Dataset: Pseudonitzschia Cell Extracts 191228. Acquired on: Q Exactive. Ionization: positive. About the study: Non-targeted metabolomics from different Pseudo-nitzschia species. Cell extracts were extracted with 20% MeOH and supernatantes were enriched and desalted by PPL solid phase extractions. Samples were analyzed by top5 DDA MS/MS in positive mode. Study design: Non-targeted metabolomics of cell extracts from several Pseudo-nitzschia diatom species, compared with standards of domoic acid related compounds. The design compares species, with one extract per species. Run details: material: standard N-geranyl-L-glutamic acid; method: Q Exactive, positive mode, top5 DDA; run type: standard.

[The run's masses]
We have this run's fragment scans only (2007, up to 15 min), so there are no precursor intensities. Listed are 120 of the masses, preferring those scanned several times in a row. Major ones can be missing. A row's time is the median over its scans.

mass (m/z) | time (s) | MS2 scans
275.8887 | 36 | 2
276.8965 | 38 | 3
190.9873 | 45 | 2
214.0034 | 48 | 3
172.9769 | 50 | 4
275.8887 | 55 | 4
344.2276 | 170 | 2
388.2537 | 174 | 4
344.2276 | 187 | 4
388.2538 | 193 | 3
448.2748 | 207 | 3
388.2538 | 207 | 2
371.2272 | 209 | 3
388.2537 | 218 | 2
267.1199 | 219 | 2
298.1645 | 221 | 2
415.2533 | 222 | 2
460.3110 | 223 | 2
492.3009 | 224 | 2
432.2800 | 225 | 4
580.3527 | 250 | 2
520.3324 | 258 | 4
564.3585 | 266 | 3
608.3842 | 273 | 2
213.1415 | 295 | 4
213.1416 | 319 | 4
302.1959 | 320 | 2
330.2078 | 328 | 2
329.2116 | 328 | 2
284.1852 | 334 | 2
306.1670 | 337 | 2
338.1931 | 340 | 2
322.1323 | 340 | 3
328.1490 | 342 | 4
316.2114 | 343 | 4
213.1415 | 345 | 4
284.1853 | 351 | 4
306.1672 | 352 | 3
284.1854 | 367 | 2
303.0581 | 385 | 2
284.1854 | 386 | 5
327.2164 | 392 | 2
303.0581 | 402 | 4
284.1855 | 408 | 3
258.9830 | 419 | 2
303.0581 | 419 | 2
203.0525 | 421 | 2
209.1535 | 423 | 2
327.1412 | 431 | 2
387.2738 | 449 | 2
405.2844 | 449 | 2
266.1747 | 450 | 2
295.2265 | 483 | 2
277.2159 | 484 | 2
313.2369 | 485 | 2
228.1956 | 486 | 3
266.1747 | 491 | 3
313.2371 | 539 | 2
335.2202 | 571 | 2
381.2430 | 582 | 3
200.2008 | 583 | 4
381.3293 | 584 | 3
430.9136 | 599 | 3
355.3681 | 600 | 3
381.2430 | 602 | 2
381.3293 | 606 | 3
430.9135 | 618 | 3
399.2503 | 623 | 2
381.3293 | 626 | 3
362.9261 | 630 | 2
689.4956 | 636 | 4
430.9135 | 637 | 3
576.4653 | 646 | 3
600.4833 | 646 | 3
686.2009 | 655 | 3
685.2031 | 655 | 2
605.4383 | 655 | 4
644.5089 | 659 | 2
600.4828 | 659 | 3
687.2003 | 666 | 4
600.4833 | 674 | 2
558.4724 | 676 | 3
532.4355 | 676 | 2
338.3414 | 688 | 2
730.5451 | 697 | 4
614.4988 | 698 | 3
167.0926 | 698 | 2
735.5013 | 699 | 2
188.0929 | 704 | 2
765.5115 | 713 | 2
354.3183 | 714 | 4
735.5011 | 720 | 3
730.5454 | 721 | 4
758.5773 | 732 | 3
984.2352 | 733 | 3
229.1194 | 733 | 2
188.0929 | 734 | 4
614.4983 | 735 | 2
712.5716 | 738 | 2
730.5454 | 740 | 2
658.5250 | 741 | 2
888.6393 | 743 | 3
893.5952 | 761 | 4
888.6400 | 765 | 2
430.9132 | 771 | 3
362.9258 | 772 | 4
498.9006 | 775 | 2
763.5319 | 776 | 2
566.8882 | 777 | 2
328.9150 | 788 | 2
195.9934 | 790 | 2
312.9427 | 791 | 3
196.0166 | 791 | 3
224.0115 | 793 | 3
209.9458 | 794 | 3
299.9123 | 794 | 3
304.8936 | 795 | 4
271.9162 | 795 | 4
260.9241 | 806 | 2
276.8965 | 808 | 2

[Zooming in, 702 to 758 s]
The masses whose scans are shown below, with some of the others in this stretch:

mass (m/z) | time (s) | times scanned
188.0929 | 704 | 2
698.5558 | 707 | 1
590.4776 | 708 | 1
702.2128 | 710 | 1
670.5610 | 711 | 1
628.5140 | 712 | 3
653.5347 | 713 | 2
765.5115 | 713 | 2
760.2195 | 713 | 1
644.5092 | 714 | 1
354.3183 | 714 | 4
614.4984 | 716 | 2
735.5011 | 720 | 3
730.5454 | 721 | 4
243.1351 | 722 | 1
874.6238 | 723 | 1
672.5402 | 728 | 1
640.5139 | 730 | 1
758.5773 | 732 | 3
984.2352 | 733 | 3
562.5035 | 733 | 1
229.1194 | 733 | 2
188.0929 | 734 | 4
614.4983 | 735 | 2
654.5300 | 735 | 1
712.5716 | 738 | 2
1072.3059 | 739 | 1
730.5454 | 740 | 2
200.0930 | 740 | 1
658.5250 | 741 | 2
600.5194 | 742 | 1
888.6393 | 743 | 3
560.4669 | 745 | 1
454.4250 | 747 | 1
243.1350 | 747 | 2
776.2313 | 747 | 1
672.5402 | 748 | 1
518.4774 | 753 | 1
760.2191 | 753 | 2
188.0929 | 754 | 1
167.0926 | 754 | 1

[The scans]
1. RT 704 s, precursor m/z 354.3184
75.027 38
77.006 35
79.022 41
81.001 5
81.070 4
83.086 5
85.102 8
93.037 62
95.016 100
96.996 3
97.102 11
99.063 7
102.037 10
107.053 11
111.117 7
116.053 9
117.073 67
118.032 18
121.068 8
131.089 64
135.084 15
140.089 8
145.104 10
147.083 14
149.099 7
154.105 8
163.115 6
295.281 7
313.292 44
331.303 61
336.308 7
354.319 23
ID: No confident formula. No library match.

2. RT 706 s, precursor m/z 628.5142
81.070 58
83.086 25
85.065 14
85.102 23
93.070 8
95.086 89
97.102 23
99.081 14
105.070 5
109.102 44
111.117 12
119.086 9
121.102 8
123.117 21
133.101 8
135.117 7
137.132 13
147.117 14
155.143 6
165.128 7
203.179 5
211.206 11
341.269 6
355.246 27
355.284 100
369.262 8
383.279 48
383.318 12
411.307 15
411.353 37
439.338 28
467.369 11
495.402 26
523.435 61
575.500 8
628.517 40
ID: Ion formula probably C36H70NO7+.
Peak formulas, by exact mass:
628.517 C36H70NO7+ (precursor)
523.435 C32H59O5+ loss of C4H11NO2
383.318 C23H43O4+
355.284 C21H39O4+
341.269 C20H37O4+
211.206 C14H27O+
165.128 C11H17O+
155.143 C10H19O+
147.117 C11H15+
137.132 C10H17+
135.117 C10H15+
133.101 C10H13+
123.117 C9H15+
121.102 C9H13+
119.086 C9H11+
111.117 C8H15+
109.102 C8H13+
105.070 C8H9+
99.081 C6H11O+
97.102 C7H13+
95.086 C7H11+
93.070 C7H9+
85.102 C6H13+
85.065 C5H9O+
83.086 C6H11+
81.070 C6H9+

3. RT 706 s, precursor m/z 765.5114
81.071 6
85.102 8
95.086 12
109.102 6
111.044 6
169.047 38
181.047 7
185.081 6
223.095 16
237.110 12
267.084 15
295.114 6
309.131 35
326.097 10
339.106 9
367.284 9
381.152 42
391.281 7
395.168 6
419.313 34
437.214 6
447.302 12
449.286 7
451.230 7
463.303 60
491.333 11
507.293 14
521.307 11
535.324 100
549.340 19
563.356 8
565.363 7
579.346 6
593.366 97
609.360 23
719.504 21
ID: Ion C41H74NaO11+, likely [M+Na]+ of C41H74O11; structure open. (p = 0.78).
Peak formulas, by exact mass:
593.366 C31H54NaO9+ loss of C10H20O2
563.356 C30H52NaO8+
549.340 C29H50NaO8+
535.324 C28H48NaO8+
507.293 C26H44NaO8+
463.303 C25H44NaO6+
419.313 C24H44NaO4+
395.168 C18H28NaO8+
381.152 C17H26NaO8+
367.284 C22H39O4+
339.106 C14H20NaO8+
309.131 C14H22NaO6+
267.084 C11H16NaO6+
237.110 C11H18NaO4+
223.095 C10H16NaO4+
185.081 C9H13O4+
181.047 C7H10NaO4+
169.047 C6H10NaO4+
111.044 C6H7O2+
109.102 C8H13+
95.086 C7H11+
85.102 C6H13+
81.071 C6H9+

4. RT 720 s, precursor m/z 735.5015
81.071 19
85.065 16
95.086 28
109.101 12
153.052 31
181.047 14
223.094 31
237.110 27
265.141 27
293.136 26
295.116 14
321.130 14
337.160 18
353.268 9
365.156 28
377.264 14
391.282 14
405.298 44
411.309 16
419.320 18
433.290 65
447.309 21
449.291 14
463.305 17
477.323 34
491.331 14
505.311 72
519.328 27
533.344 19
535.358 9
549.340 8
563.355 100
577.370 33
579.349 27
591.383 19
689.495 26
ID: Ion formula probably C40H72NaO10+.

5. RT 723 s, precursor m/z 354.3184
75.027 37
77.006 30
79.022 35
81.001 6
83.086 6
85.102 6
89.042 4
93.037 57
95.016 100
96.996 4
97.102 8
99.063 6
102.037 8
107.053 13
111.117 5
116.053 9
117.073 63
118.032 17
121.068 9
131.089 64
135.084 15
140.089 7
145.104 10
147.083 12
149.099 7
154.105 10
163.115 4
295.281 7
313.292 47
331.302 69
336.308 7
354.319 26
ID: No confident formula. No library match.

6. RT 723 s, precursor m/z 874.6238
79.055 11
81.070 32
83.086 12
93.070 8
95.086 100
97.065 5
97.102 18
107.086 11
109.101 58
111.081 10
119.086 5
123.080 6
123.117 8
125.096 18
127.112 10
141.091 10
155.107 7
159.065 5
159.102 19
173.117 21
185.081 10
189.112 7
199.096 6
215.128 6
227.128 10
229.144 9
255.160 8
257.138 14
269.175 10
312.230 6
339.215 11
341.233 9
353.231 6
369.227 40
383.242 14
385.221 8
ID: No confident formula. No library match.

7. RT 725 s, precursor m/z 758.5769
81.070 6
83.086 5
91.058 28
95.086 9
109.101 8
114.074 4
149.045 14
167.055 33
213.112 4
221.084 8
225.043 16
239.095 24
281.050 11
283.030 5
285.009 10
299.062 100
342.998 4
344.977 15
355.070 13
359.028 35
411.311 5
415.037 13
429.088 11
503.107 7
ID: No confident formula. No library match.

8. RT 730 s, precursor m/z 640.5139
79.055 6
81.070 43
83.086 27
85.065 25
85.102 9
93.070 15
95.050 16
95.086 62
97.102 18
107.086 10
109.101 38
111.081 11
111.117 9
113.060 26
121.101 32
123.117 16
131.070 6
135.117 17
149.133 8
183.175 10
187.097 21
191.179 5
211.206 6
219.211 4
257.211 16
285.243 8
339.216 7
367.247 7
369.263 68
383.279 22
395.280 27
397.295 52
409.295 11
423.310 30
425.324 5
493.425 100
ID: Ion formula probably C37H70NO7+.
Peak formulas, by exact mass:
493.425 C31H57O4+ loss of C6H13NO3
409.295 C24H41O5+
397.295 C23H41O5+
395.280 C23H39O5+
369.263 C21H37O5+
285.243 C17H33O3+
257.211 C15H29O3+
219.211 C16H27+
211.206 C14H27O+
191.179 C14H23+
187.097 C9H15O4+
183.175 C12H23O+
149.133 C11H17+
135.117 C10H15+
131.070 C6H11O3+
123.117 C9H15+
121.101 C9H13+
113.060 C6H9O2+
111.117 C8H15+
111.081 C7H11O+
109.101 C8H13+
107.086 C8H11+
97.102 C7H13+
95.086 C7H11+
95.050 C6H7O+
93.070 C7H9+
85.102 C6H13+
85.065 C5H9O+
83.086 C6H11+
81.070 C6H9+
79.055 C6H7+

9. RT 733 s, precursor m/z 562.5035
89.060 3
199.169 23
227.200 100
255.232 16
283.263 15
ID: Likely 2-[2-[2-(2-dodecoxyethoxy)ethoxy]ethoxy]ethyl dodecanoate, CCCCCCCCCCCCOCCOCCOCCOCCOC(=O)CCCCCCCCCCC or a close isomer (C32H64O6, [M+NH4]+). (p = 0.77).
Peak formulas, by exact mass:
283.263 C18H35O2+
255.232 C16H31O2+
227.200 C14H27O2+
199.169 C12H23O2+

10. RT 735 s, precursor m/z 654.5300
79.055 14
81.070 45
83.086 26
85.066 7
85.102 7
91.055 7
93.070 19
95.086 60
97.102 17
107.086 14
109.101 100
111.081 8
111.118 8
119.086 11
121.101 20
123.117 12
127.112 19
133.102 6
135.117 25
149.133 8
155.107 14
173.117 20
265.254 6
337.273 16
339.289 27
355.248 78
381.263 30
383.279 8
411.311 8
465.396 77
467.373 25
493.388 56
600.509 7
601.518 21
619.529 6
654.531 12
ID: Ion formula probably C38H72NO7+. (p = 0.60).
Peak formulas, by exact mass:
654.531 C38H72NO7+ (precursor)
493.388 C30H53O5+ loss of C8H19NO2
467.373 C28H51O5+ loss of C10H21NO2
465.396 C29H53O4+ loss of C9H19NO3
411.311 C24H43O5+
265.254 C18H33O+
173.117 C9H17O3+
155.107 C9H15O2+
149.133 C11H17+
135.117 C10H15+
133.102 C10H13+
127.112 C8H15O+
123.117 C9H15+
121.101 C9H13+
119.086 C9H11+
111.118 C8H15+
111.081 C7H11O+
109.101 C8H13+
107.086 C8H11+
97.102 C7H13+
95.086 C7H11+
93.070 C7H9+
91.055 C7H7+
85.102 C6H13+
85.066 C5H9O+
83.086 C6H11+
81.070 C6H9+
79.055 C6H7+

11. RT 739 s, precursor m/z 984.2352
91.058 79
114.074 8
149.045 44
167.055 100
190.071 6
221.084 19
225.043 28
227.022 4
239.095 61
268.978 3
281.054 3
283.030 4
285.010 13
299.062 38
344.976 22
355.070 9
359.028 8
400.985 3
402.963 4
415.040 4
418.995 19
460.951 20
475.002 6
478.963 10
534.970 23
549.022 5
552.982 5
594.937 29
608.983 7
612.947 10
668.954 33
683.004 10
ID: Reads as siloxane background ion. (p = 0.95)

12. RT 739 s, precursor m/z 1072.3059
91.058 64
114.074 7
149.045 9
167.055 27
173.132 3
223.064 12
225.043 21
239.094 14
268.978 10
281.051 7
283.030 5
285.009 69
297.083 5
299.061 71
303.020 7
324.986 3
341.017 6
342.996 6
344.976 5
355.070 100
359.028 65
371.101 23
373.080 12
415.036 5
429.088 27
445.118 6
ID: Reads as siloxane background ion. (p = 0.95)

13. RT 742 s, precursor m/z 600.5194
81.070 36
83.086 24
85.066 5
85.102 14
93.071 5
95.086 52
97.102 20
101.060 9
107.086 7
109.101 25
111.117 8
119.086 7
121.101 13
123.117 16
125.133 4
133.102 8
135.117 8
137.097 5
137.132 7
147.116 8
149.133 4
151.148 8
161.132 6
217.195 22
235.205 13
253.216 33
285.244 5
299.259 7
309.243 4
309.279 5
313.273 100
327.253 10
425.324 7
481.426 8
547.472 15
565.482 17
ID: Ion formula probably C35H70NO6+. (p = 0.81).
Peak formulas, by exact mass:
565.482 C35H65O5+ loss of H2O + NH3
547.472 C35H63O4+ loss of 2 H2O + NH3
481.426 C30H57O4+ loss of C5H13NO2
327.253 C19H35O4+
309.279 C20H37O2+
309.243 C19H33O3+
299.259 C18H35O3+
285.244 C17H33O3+
253.216 C16H29O2+
235.205 C16H27O+
217.195 C16H25+
161.132 C12H17+
151.148 C11H19+
147.116 C11H15+
137.132 C10H17+
137.097 C9H13O+
135.117 C10H15+
133.102 C10H13+
123.117 C9H15+
121.101 C9H13+
119.086 C9H11+
111.117 C8H15+
109.101 C8H13+
107.086 C8H11+
101.060 C5H9O2+
97.102 C7H13+
95.086 C7H11+
93.071 C7H9+
85.102 C6H13+
85.066 C5H9O+
83.086 C6H11+
81.070 C6H9+

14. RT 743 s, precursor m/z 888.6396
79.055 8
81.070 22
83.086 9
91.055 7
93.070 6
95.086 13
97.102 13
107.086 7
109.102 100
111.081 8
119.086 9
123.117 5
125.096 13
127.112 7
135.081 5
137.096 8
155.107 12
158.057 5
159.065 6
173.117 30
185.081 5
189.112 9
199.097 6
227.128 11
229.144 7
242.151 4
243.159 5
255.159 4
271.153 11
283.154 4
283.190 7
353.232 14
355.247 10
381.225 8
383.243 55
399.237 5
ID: Ion formula probably C48H90NO13+. (p = 0.63).
Peak formulas, by exact mass:
383.243 C21H35O6+
353.232 C20H33O5+
283.190 C16H27O4+
255.159 C14H23O4+
243.159 C13H23O4+
229.144 C12H21O4+
227.128 C12H19O4+
199.097 C10H15O4+
189.112 C9H17O4+
185.081 C9H13O4+
173.117 C9H17O3+
159.065 C7H11O4+
155.107 C9H15O2+
137.096 C9H13O+
135.081 C9H11O+
127.112 C8H15O+
125.096 C8H13O+
123.117 C9H15+
119.086 C9H11+
111.081 C7H11O+
109.102 C8H13+
107.086 C8H11+
97.102 C7H13+
95.086 C7H11+
93.070 C7H9+
91.055 C7H7+
83.086 C6H11+
81.070 C6H9+
79.055 C6H7+

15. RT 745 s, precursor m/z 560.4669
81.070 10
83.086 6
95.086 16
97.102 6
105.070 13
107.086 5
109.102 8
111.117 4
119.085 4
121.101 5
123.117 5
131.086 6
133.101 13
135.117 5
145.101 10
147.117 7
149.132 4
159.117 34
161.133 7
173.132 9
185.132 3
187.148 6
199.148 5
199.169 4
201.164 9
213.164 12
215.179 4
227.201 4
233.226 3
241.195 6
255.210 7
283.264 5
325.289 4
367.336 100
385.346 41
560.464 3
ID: Ion formula probably C35H62NO4+. (p = 0.78).
Peak formulas, by exact mass:
560.464 C35H62NO4+ (precursor)
385.346 C27H45O+ loss of C8H17NO3
367.336 C27H43+ loss of C8H19NO4
325.289 C24H37+
283.264 C18H35O2+
255.210 C19H27+
241.195 C18H25+
215.179 C16H23+
213.164 C16H21+
201.164 C15H21+
199.169 C12H23O2+
199.148 C15H19+
187.148 C14H19+
173.132 C13H17+
161.133 C12H17+
159.117 C12H15+
147.117 C11H15+
145.101 C11H13+
135.117 C10H15+
133.101 C10H13+
131.086 C10H11+
123.117 C9H15+
121.101 C9H13+
119.085 C9H11+
109.102 C8H13+
107.086 C8H11+
105.070 C8H9+
97.102 C7H13+
95.086 C7H11+
83.086 C6H11+
81.070 C6H9+

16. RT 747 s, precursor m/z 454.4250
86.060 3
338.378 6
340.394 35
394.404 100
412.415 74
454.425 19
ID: Ion C28H56NO3+, likely [M+H]+ of C28H55NO3; structure open. (p = 0.89).
Peak formulas, by exact mass:
454.425 C28H56NO3+ (precursor)
412.415 C26H54NO2+ loss of C2H2O
394.404 C26H52NO+ loss of C2H4O2
340.394 C23H50N+ loss of C5H6O3

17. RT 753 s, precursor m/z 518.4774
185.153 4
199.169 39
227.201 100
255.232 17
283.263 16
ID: Ion C30H64NO5+, likely [M+NH4]+ of C30H60O5; structure open. (p = 0.97). Class: Fatty Acyls.
Structure candidates for C30H60O5 [M+NH4]+, most likely first:
2-[2-(2-dodecoxyethoxy)ethoxy]ethyl dodecanoate, CCCCCCCCCCCCOCCOCCOCCOC(=O)CCCCCCCCCCC 0.45
2-[2-(2-tetradecoxyethoxy)ethoxy]ethyl decanoate, CCCCCCCCCCCCCCOCCOCCOCCOC(=O)CCCCCCCCC 0.06
CCCCCCCCCCCCCCCCCCCCCCCC(=O)OCCOCCOCCO (in silico) 0.05
none of these 0.44
Peak formulas, by exact mass:
283.263 C18H35O2+
255.232 C16H31O2+
227.201 C14H27O2+
199.169 C12H23O2+

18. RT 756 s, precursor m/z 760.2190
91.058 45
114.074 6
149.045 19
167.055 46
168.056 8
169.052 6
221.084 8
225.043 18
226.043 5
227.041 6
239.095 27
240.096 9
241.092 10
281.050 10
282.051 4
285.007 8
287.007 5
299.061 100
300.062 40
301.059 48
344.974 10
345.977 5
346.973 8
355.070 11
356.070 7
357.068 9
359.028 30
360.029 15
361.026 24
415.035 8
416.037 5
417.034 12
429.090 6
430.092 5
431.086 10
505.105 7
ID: Reads as siloxane background ion. (p = 0.95)

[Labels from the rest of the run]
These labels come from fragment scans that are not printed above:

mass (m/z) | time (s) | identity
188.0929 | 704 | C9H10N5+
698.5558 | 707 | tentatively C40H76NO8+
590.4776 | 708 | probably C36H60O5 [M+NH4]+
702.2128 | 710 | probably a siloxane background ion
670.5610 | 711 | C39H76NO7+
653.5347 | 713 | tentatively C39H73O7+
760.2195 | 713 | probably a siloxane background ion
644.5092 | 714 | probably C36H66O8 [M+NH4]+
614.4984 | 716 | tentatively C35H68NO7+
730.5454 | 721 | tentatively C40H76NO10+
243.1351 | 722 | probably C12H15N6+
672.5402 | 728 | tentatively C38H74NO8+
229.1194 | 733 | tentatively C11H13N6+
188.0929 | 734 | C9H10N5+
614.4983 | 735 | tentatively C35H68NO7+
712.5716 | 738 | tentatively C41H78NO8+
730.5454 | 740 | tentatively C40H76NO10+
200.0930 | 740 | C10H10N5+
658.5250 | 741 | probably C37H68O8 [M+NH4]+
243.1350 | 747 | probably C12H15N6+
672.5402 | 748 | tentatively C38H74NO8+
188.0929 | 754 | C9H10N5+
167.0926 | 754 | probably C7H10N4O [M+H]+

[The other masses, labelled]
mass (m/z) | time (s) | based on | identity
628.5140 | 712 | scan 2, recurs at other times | tentatively C36H70NO7+ (perhaps background, or a peak's tail)
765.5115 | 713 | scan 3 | probably C41H74O11 [M+Na]+
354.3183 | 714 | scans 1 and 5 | no label
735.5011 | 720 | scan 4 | tentatively C40H72NaO10+
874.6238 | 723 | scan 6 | no label
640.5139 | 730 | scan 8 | tentatively C37H70NO7+
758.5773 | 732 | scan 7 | no label
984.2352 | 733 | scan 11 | probably a siloxane background ion
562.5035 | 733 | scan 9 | likely 2-[2-[2-(2-dodecoxyethoxy)ethoxy]ethoxy]ethyl dodecanoate or an isomer, C32H64O6 [M+NH4]+, usually a lab contaminant
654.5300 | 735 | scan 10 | tentatively C38H72NO7+
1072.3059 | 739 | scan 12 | probably a siloxane background ion
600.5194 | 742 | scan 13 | tentatively C35H70NO6+
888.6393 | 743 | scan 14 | tentatively C48H90NO13+
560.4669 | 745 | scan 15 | tentatively C35H62NO4+
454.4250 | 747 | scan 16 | probably C28H55NO3 [M+H]+
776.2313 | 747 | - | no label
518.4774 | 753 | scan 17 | probably C30H60O5 [M+NH4]+
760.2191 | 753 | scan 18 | probably a siloxane background ion